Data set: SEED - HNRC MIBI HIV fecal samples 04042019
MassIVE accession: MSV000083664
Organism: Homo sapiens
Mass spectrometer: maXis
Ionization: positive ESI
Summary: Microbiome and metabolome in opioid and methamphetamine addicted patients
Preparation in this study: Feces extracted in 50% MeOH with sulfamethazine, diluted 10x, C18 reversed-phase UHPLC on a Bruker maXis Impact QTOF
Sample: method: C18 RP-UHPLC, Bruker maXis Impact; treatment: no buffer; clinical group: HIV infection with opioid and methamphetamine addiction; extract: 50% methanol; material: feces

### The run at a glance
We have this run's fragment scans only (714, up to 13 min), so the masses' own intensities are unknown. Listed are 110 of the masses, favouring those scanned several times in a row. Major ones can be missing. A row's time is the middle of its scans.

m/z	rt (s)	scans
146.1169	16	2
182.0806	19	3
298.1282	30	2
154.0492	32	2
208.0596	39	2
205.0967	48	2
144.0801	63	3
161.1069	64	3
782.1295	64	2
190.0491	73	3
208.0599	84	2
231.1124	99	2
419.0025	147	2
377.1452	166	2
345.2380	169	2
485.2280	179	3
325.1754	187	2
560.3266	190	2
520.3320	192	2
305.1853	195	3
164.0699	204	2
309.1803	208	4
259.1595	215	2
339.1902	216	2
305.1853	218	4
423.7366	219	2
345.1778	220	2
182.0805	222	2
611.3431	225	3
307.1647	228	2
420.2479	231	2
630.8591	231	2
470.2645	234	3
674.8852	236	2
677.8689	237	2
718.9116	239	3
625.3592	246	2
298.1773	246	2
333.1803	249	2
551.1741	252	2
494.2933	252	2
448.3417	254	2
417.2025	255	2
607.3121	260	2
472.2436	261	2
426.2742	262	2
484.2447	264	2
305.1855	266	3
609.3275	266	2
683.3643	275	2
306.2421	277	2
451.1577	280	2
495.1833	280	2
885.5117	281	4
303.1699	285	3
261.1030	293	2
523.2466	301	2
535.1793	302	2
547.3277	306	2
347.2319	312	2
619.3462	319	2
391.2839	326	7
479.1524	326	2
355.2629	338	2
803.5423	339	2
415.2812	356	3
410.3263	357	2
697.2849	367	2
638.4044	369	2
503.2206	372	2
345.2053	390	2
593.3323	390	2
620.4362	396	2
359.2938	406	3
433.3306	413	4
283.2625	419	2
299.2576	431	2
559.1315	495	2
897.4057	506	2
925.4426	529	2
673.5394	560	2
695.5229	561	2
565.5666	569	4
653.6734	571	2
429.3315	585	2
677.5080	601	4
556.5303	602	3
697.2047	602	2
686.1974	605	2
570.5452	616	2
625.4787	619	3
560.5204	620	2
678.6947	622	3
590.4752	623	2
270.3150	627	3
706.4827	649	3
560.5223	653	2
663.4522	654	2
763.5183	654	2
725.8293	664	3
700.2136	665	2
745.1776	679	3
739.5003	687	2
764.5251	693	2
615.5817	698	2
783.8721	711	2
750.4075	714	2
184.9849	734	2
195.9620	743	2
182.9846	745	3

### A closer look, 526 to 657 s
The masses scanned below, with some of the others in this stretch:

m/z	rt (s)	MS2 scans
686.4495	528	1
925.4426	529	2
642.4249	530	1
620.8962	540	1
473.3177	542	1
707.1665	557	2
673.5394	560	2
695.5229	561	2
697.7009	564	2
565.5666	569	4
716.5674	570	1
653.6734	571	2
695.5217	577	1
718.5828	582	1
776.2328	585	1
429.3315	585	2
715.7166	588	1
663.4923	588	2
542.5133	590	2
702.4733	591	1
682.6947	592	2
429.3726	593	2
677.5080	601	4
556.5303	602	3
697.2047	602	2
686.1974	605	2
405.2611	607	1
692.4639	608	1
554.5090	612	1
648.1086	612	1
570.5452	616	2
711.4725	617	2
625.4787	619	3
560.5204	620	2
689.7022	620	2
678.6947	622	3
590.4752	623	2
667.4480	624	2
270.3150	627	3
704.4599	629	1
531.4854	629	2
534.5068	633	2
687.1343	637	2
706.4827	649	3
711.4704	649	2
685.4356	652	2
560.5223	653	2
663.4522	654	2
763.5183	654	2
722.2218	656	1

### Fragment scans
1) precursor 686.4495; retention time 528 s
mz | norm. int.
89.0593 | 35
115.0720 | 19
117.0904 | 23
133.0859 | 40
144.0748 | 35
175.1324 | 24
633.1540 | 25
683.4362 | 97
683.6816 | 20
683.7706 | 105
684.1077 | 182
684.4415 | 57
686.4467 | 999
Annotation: Ion formula probably C35H70KNO7P+. This ion alone may not settle the call.

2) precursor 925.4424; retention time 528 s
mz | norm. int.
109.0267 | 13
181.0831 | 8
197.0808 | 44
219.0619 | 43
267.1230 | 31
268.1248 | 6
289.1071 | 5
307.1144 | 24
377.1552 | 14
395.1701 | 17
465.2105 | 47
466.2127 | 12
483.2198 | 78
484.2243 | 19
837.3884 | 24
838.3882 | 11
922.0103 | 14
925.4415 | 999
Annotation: Likely formula C44H70O19 ([M+Na]+, ion C44H70NaO19+). (p = 0.83). Class: Organooxygen compounds.
Candidates for C44H70O19 [M+Na]+, with the chance of each:
- 24% CC(C)C(=O)OCC1OC(OC2(COC(=O)C(C)C)OC(COC(=O)C(C)C)C(OC(=O)C(C)C)C2OC(=O)C(C)C)C(OC(=O)C(C)C)C(OC(=O)C(C)C)C1OC(=O)C(C)C
- 11% CCCC(=O)OCC1OC(OC2C(COC(=O)CCC)OC(COC(=O)CCC)(OC(=O)CCC)C2OC(=O)CCC)C(OC(=O)CCC)C(OC(=O)CCC)C1OC(=O)CCC
- 8% CC(C)C(=O)OCC1OC(OC2C(COC(=O)C(C)C)OC(OC(=O)C(C)C)C(OC(=O)C(C)C)C2OC(=O)C(C)C)C(OC(=O)C(C)C)C(OC(=O)C(C)C)C1OC(=O)C(C)C
- 7% CC(C)C(=O)OCC1OC(OC2OC(COC(=O)C(C)C)C(OC(=O)C(C)C)C(OC(=O)C(C)C)C2OC(=O)C(C)C)C(OC(=O)C(C)C)C(OC(=O)C(C)C)C1OC(=O)C(C)C
- 7% CCCC(=O)OCC1OC(OC2(COC(=O)CCC)OC(COC(=O)CCC)C(OC(=O)CCC)C2OC(=O)CCC)C(OC(=O)CCC)C(OC(=O)CCC)C1OC(=O)CCC
- 43% other
Peaks:
- 181.0831 = C8H14NaO3+
- 197.0808 = C10H13O4+
- 219.0619 = C10H12NaO4+
- 289.1071 = C16H17O5+
- 307.1144 = C14H20NaO6+
- 377.1552 = C18H26NaO7+
- 395.1701 = C20H27O8+
- 465.2105 = C24H33O9+
- 838.3882 = C40H63NaO17+•
- 925.4415 = C44H70NaO19+ precursor

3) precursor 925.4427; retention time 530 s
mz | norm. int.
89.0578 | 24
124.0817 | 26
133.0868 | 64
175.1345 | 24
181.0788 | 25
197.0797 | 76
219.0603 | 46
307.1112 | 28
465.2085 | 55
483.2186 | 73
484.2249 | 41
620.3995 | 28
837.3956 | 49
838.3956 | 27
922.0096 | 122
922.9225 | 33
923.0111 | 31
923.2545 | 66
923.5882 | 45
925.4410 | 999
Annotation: Ion formula probably C44H70NaO19+. This scan alone may not settle the call.

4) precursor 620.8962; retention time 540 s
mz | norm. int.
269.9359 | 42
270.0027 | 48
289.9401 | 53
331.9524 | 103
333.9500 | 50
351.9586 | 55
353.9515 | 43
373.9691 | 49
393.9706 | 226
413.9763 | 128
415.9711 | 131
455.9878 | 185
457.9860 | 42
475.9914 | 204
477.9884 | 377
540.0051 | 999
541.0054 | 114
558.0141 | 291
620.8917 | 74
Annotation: Likely inorganic or metal-containing ion. (p = 0.80)

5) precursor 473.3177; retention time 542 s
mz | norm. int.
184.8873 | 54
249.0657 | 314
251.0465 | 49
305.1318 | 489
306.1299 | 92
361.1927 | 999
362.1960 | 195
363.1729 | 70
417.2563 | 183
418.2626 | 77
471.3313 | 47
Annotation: Likely formula C29H45O3P ([M+H]+, ion C29H46O3P+). (p = 0.85). Class: Benzene and substituted derivatives. This scan alone may not settle the call.
Candidates for C29H45O3P [M+H]+, with the chance of each:
- 24% bis(2,4-ditert-butylphenyl) methyl phosphite, COP(Oc1ccc(C(C)(C)C)cc1C(C)(C)C)Oc1ccc(C(C)(C)C)cc1C(C)(C)C
- 7% CC(C)(C)c1ccc(OP(C)(=O)Oc2ccc(C(C)(C)C)cc2C(C)(C)C)c(C(C)(C)C)c1
- 3% Cc1cc(C(C)(C)C)c(OP(O)Oc2ccc(C(C)(C)C)cc2C(C)(C)C)c(C(C)(C)C)c1
- 66% other
Peaks:
- 249.0657 = C13H14O3P+
- 361.1927 = C21H30O3P+

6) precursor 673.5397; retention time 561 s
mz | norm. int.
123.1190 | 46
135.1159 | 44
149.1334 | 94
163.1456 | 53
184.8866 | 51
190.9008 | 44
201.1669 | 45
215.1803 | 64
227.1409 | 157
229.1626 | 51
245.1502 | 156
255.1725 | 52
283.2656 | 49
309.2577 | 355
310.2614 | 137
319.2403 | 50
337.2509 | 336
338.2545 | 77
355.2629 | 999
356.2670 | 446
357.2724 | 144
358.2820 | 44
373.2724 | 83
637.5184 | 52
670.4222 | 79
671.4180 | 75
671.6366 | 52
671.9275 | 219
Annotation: Composition C42H73O6+; not identified further. This scan alone may not settle the call. (p = 0.92).
Peaks:
- 135.1159 = C10H15+
- 255.1725 = C18H23O+
- 309.2577 = C23H33+
- 319.2403 = C24H31+
- 337.2509 = C24H33O+
- 355.2629 = C24H35O2+
- 373.2724 = C24H37O3+
- 637.5184 = C42H69O4+ (2 H2O lost)

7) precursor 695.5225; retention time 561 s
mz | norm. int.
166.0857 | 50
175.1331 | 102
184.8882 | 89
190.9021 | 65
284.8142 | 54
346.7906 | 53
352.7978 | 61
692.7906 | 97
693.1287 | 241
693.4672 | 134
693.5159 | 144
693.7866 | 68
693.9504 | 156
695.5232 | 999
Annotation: Composition C42H72NaO6+; not identified further. This ion alone may not settle the call.

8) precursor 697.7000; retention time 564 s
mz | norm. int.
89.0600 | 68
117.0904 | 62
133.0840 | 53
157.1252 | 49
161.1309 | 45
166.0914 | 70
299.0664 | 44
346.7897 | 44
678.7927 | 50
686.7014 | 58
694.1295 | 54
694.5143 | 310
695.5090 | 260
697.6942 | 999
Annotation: By mass alone: 117.0904 C6H13O2+, 89.0600 C4H9O2+. Commonly read as 89.0600 (polyethylene glycol unit), though other structures fit. No formula scored well. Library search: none.

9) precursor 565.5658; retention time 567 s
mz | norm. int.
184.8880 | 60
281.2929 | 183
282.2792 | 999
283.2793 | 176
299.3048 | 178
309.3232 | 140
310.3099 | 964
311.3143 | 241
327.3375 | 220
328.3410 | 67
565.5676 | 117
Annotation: Ion formula probably C36H73N2O2+. The call may need more than this one scan. (p = 0.83).
Candidates for C36H72N2O2 [M+H]+, with the chance of each:
- 11% N-[2-(hexadecanoylamino)ethyl]octadecanamide, CCCCCCCCCCCCCCCCCC(=O)NCCNC(=O)CCCCCCCCCCCCCCC
- 5% CCCCCCCCCCCCCCCC(=O)NCCN(CC)C(=O)CCCCCCCCCCCCCCC (in silico)
- 84% other
Peaks:
- 281.2929 = C18H37N2+
- 282.2792 = C18H36NO+
- 299.3048 = C18H39N2O+
- 310.3099 = C20H40NO+
- 565.5676 = C36H73N2O2+ precursor

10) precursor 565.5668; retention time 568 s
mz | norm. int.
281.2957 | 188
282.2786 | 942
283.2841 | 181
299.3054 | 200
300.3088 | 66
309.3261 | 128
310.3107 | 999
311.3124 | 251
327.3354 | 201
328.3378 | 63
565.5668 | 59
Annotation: Ion formula probably C36H73N2O2+. The call may need more than this one scan.

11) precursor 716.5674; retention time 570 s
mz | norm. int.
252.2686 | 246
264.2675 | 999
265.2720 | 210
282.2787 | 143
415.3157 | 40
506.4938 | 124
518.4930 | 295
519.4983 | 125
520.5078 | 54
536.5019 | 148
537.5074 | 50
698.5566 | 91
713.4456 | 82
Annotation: Likely formula C40H77NO9 ([M+H]+, ion C40H78NO9+). (p = 0.99). Class: Sphingolipids.
Peaks:
- 252.2686 = C17H34N+
- 264.2675 = C18H34N+
- 282.2787 = C18H36NO+
- 518.4930 = C34H64NO2+
- 520.5078 = C34H66NO2+
- 536.5019 = C34H66NO3+
- 698.5566 = C40H76NO8+ (H2O lost)

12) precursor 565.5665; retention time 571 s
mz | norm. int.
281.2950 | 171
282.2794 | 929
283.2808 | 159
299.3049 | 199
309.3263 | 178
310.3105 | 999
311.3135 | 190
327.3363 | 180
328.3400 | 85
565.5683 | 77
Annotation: Ion formula probably C36H73N2O2+. The call may need more than this one scan. (p = 0.83).
Candidates for C36H72N2O2 [M+H]+, with the chance of each:
- 11% N-[2-(hexadecanoylamino)ethyl]octadecanamide, CCCCCCCCCCCCCCCCCC(=O)NCCNC(=O)CCCCCCCCCCCCCCC
- 5% CCCCCCCCCCCCCCCC(=O)NCCN(CC)C(=O)CCCCCCCCCCCCCCC (in silico)
- 84% other
Peaks:
- 281.2950 = C18H37N2+
- 299.3049 = C18H39N2O+
- 309.3263 = C20H41N2+
- 310.3105 = C20H40NO+
- 327.3363 = C20H43N2O+
- 565.5683 = C36H73N2O2+ precursor

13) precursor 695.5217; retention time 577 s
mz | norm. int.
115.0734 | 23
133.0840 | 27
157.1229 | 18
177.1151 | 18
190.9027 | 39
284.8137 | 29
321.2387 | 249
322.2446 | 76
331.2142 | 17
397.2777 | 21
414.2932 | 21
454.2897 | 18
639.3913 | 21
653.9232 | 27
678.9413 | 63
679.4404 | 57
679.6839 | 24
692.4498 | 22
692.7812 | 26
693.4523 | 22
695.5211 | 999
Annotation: Composition C42H72NaO6+; not identified further. This ion alone may not settle the call.

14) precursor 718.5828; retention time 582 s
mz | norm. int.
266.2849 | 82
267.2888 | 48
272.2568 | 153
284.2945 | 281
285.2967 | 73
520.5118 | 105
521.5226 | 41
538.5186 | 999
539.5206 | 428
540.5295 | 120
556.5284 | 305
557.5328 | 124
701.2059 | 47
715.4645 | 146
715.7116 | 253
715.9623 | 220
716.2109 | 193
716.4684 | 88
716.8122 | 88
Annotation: Likely the lipid HexCer 34:0;O3 (C40H79NO9, [M+H]+). (p = 0.75).
Peaks:
- 272.2568 = C16H34NO2+
- 284.2945 = C18H38NO+
- 538.5186 = C34H68NO3+
- 556.5284 = C34H70NO4+

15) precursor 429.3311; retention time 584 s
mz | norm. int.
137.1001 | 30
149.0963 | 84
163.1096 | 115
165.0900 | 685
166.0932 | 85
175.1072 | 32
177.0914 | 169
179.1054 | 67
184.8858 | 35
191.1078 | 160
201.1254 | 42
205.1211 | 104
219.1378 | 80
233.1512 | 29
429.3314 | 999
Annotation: Ranked ion formulas (unconfirmed): C23H45N2O5+ 0.21. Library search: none.

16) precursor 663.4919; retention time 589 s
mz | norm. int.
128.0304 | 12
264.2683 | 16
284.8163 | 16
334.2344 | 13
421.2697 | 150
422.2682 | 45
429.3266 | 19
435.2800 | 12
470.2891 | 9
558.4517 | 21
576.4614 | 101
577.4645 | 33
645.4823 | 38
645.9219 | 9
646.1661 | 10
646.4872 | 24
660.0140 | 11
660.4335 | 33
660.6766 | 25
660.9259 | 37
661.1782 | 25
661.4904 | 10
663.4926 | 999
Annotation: Composition C36H68N2NaO7+; not identified further. This scan alone may not settle the call.

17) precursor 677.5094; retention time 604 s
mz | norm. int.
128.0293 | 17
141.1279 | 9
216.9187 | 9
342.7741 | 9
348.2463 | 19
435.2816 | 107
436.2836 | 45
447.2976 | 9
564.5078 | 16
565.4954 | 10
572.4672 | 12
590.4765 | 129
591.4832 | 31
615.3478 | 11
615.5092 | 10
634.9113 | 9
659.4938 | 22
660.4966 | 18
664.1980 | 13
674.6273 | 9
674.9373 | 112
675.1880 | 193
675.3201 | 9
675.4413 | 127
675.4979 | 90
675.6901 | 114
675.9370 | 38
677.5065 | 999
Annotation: Ion formula probably C37H70N2NaO7+. This scan alone may not settle the call.

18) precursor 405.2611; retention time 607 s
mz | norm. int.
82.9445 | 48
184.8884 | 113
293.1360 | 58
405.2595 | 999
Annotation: Composition C22H38NaO5+; not identified further. This ion alone may not settle the call.

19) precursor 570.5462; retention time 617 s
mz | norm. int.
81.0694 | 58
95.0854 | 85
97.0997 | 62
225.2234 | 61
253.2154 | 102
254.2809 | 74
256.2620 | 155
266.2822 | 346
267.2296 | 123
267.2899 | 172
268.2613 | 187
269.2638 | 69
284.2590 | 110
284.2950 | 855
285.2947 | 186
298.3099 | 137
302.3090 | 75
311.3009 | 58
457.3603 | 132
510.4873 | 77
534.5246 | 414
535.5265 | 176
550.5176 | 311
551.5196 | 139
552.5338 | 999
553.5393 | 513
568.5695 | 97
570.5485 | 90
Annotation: [M+H]+ of Cer 35:0;O3, C35H71NO4. (p = 0.95).
Peaks:
- 81.0694 = C6H9+
- 95.0854 = C7H11+
- 253.2154 = C16H29O2+
- 256.2620 = C16H34NO+
- 266.2822 = C18H36N+
- 267.2296 = C17H31O2+
- 268.2613 = C17H34NO+
- 298.3099 = C19H40NO+
- 510.4873 = C32H64NO3+ (C3H8O lost)
- 534.5246 = C35H68NO2+ (2 H2O lost)
- 552.5338 = C35H70NO3+ (H2O lost)
- 570.5485 = C35H72NO4+ precursor

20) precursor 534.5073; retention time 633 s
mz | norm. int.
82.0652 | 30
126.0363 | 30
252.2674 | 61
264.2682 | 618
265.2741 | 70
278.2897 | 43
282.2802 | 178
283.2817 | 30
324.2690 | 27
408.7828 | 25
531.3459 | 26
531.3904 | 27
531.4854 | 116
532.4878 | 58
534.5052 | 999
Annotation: Ranked ion formulas (unconfirmed): C35H68NS+ 0.12. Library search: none.

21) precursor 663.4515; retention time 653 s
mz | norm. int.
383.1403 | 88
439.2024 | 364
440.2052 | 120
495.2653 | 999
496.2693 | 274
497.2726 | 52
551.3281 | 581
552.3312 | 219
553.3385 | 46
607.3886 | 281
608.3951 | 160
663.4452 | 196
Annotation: C42H63O4P, seen as [M+H]+. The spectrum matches Tris(2,4-di-tert-butylphenyl)phosphate, CC(C)(C)c1ccc(OP(=O)(Oc2ccc(C(C)(C)C)cc2C(C)(C)C)Oc2ccc(C(C)(C)C)cc2C(C)(C)C)c(C(C)(C)C)c1 (MSI level 2). (Organic acids and derivatives / Organic phosphoric acids and derivatives).
Peaks:
- 383.1403 = C22H24O4P+
- 439.2024 = C26H32O4P+
- 495.2653 = C30H40O4P+
- 551.3281 = C34H48O4P+
- 607.3886 = C38H56O4P+ (C4H8 lost)
- 608.3951 = C38H57O4P+•
- 663.4452 = C42H64O4P+ precursor

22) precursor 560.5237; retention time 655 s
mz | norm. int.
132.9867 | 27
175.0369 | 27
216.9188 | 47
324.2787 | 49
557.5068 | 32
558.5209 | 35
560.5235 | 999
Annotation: Likely inorganic or metal-containing ion. (p = 0.65)

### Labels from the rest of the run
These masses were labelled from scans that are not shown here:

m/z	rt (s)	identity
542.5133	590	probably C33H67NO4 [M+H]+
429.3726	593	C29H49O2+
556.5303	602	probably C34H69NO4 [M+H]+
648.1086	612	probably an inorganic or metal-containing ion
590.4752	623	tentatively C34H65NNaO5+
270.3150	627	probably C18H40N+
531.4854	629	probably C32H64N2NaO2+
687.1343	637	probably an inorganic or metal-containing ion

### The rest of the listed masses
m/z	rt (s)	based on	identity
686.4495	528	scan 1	tentatively C35H70KNO7P+
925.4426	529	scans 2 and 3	probably C44H70O19 [M+Na]+
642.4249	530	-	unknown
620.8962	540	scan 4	probably an inorganic or metal-containing ion
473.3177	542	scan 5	probably C29H45O3P [M+H]+
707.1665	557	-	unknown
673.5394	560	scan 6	probably C42H73O6+
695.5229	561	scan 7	probably C42H72NaO6+
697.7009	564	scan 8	unknown
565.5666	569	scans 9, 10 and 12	tentatively C36H73N2O2+
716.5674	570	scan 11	probably C40H77NO9 [M+H]+
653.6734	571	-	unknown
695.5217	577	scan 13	probably C42H72NaO6+
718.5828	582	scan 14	likely HexCer 34:0;O3, C40H79NO9 [M+H]+
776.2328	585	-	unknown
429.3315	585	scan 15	unknown
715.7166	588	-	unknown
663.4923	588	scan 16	probably C36H68N2NaO7+
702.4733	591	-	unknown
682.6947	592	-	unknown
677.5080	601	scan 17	tentatively C37H70N2NaO7+
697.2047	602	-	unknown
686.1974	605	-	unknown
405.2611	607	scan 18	probably C22H38NaO5+
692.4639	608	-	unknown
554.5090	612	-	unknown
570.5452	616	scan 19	Cer 35:0;O3, C35H71NO4 [M+H]+
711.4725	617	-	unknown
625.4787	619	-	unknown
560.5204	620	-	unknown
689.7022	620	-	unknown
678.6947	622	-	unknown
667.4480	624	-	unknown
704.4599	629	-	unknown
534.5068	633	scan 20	unknown
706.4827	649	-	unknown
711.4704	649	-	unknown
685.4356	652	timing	probably [M+Na]+ of the molecule that gives 663.4522 (putatively Tris(2,4-di-tert-butylphenyl)phosphate), usually a lab contaminant
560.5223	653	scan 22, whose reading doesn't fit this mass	unknown
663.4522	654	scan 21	putatively Tris(2,4-di-tert-butylphenyl)phosphate, C42H63O4P [M+H]+, usually a lab contaminant
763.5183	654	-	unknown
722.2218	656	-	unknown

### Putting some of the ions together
- At 654 s, 2 masses probably come from one molecule, putatively Tris(2,4-di-tert-butylphenyl)phosphate (C42H63O4P), usually a lab contaminant: 663.4522 [M+H]+ and 685.4356 [M+Na]+.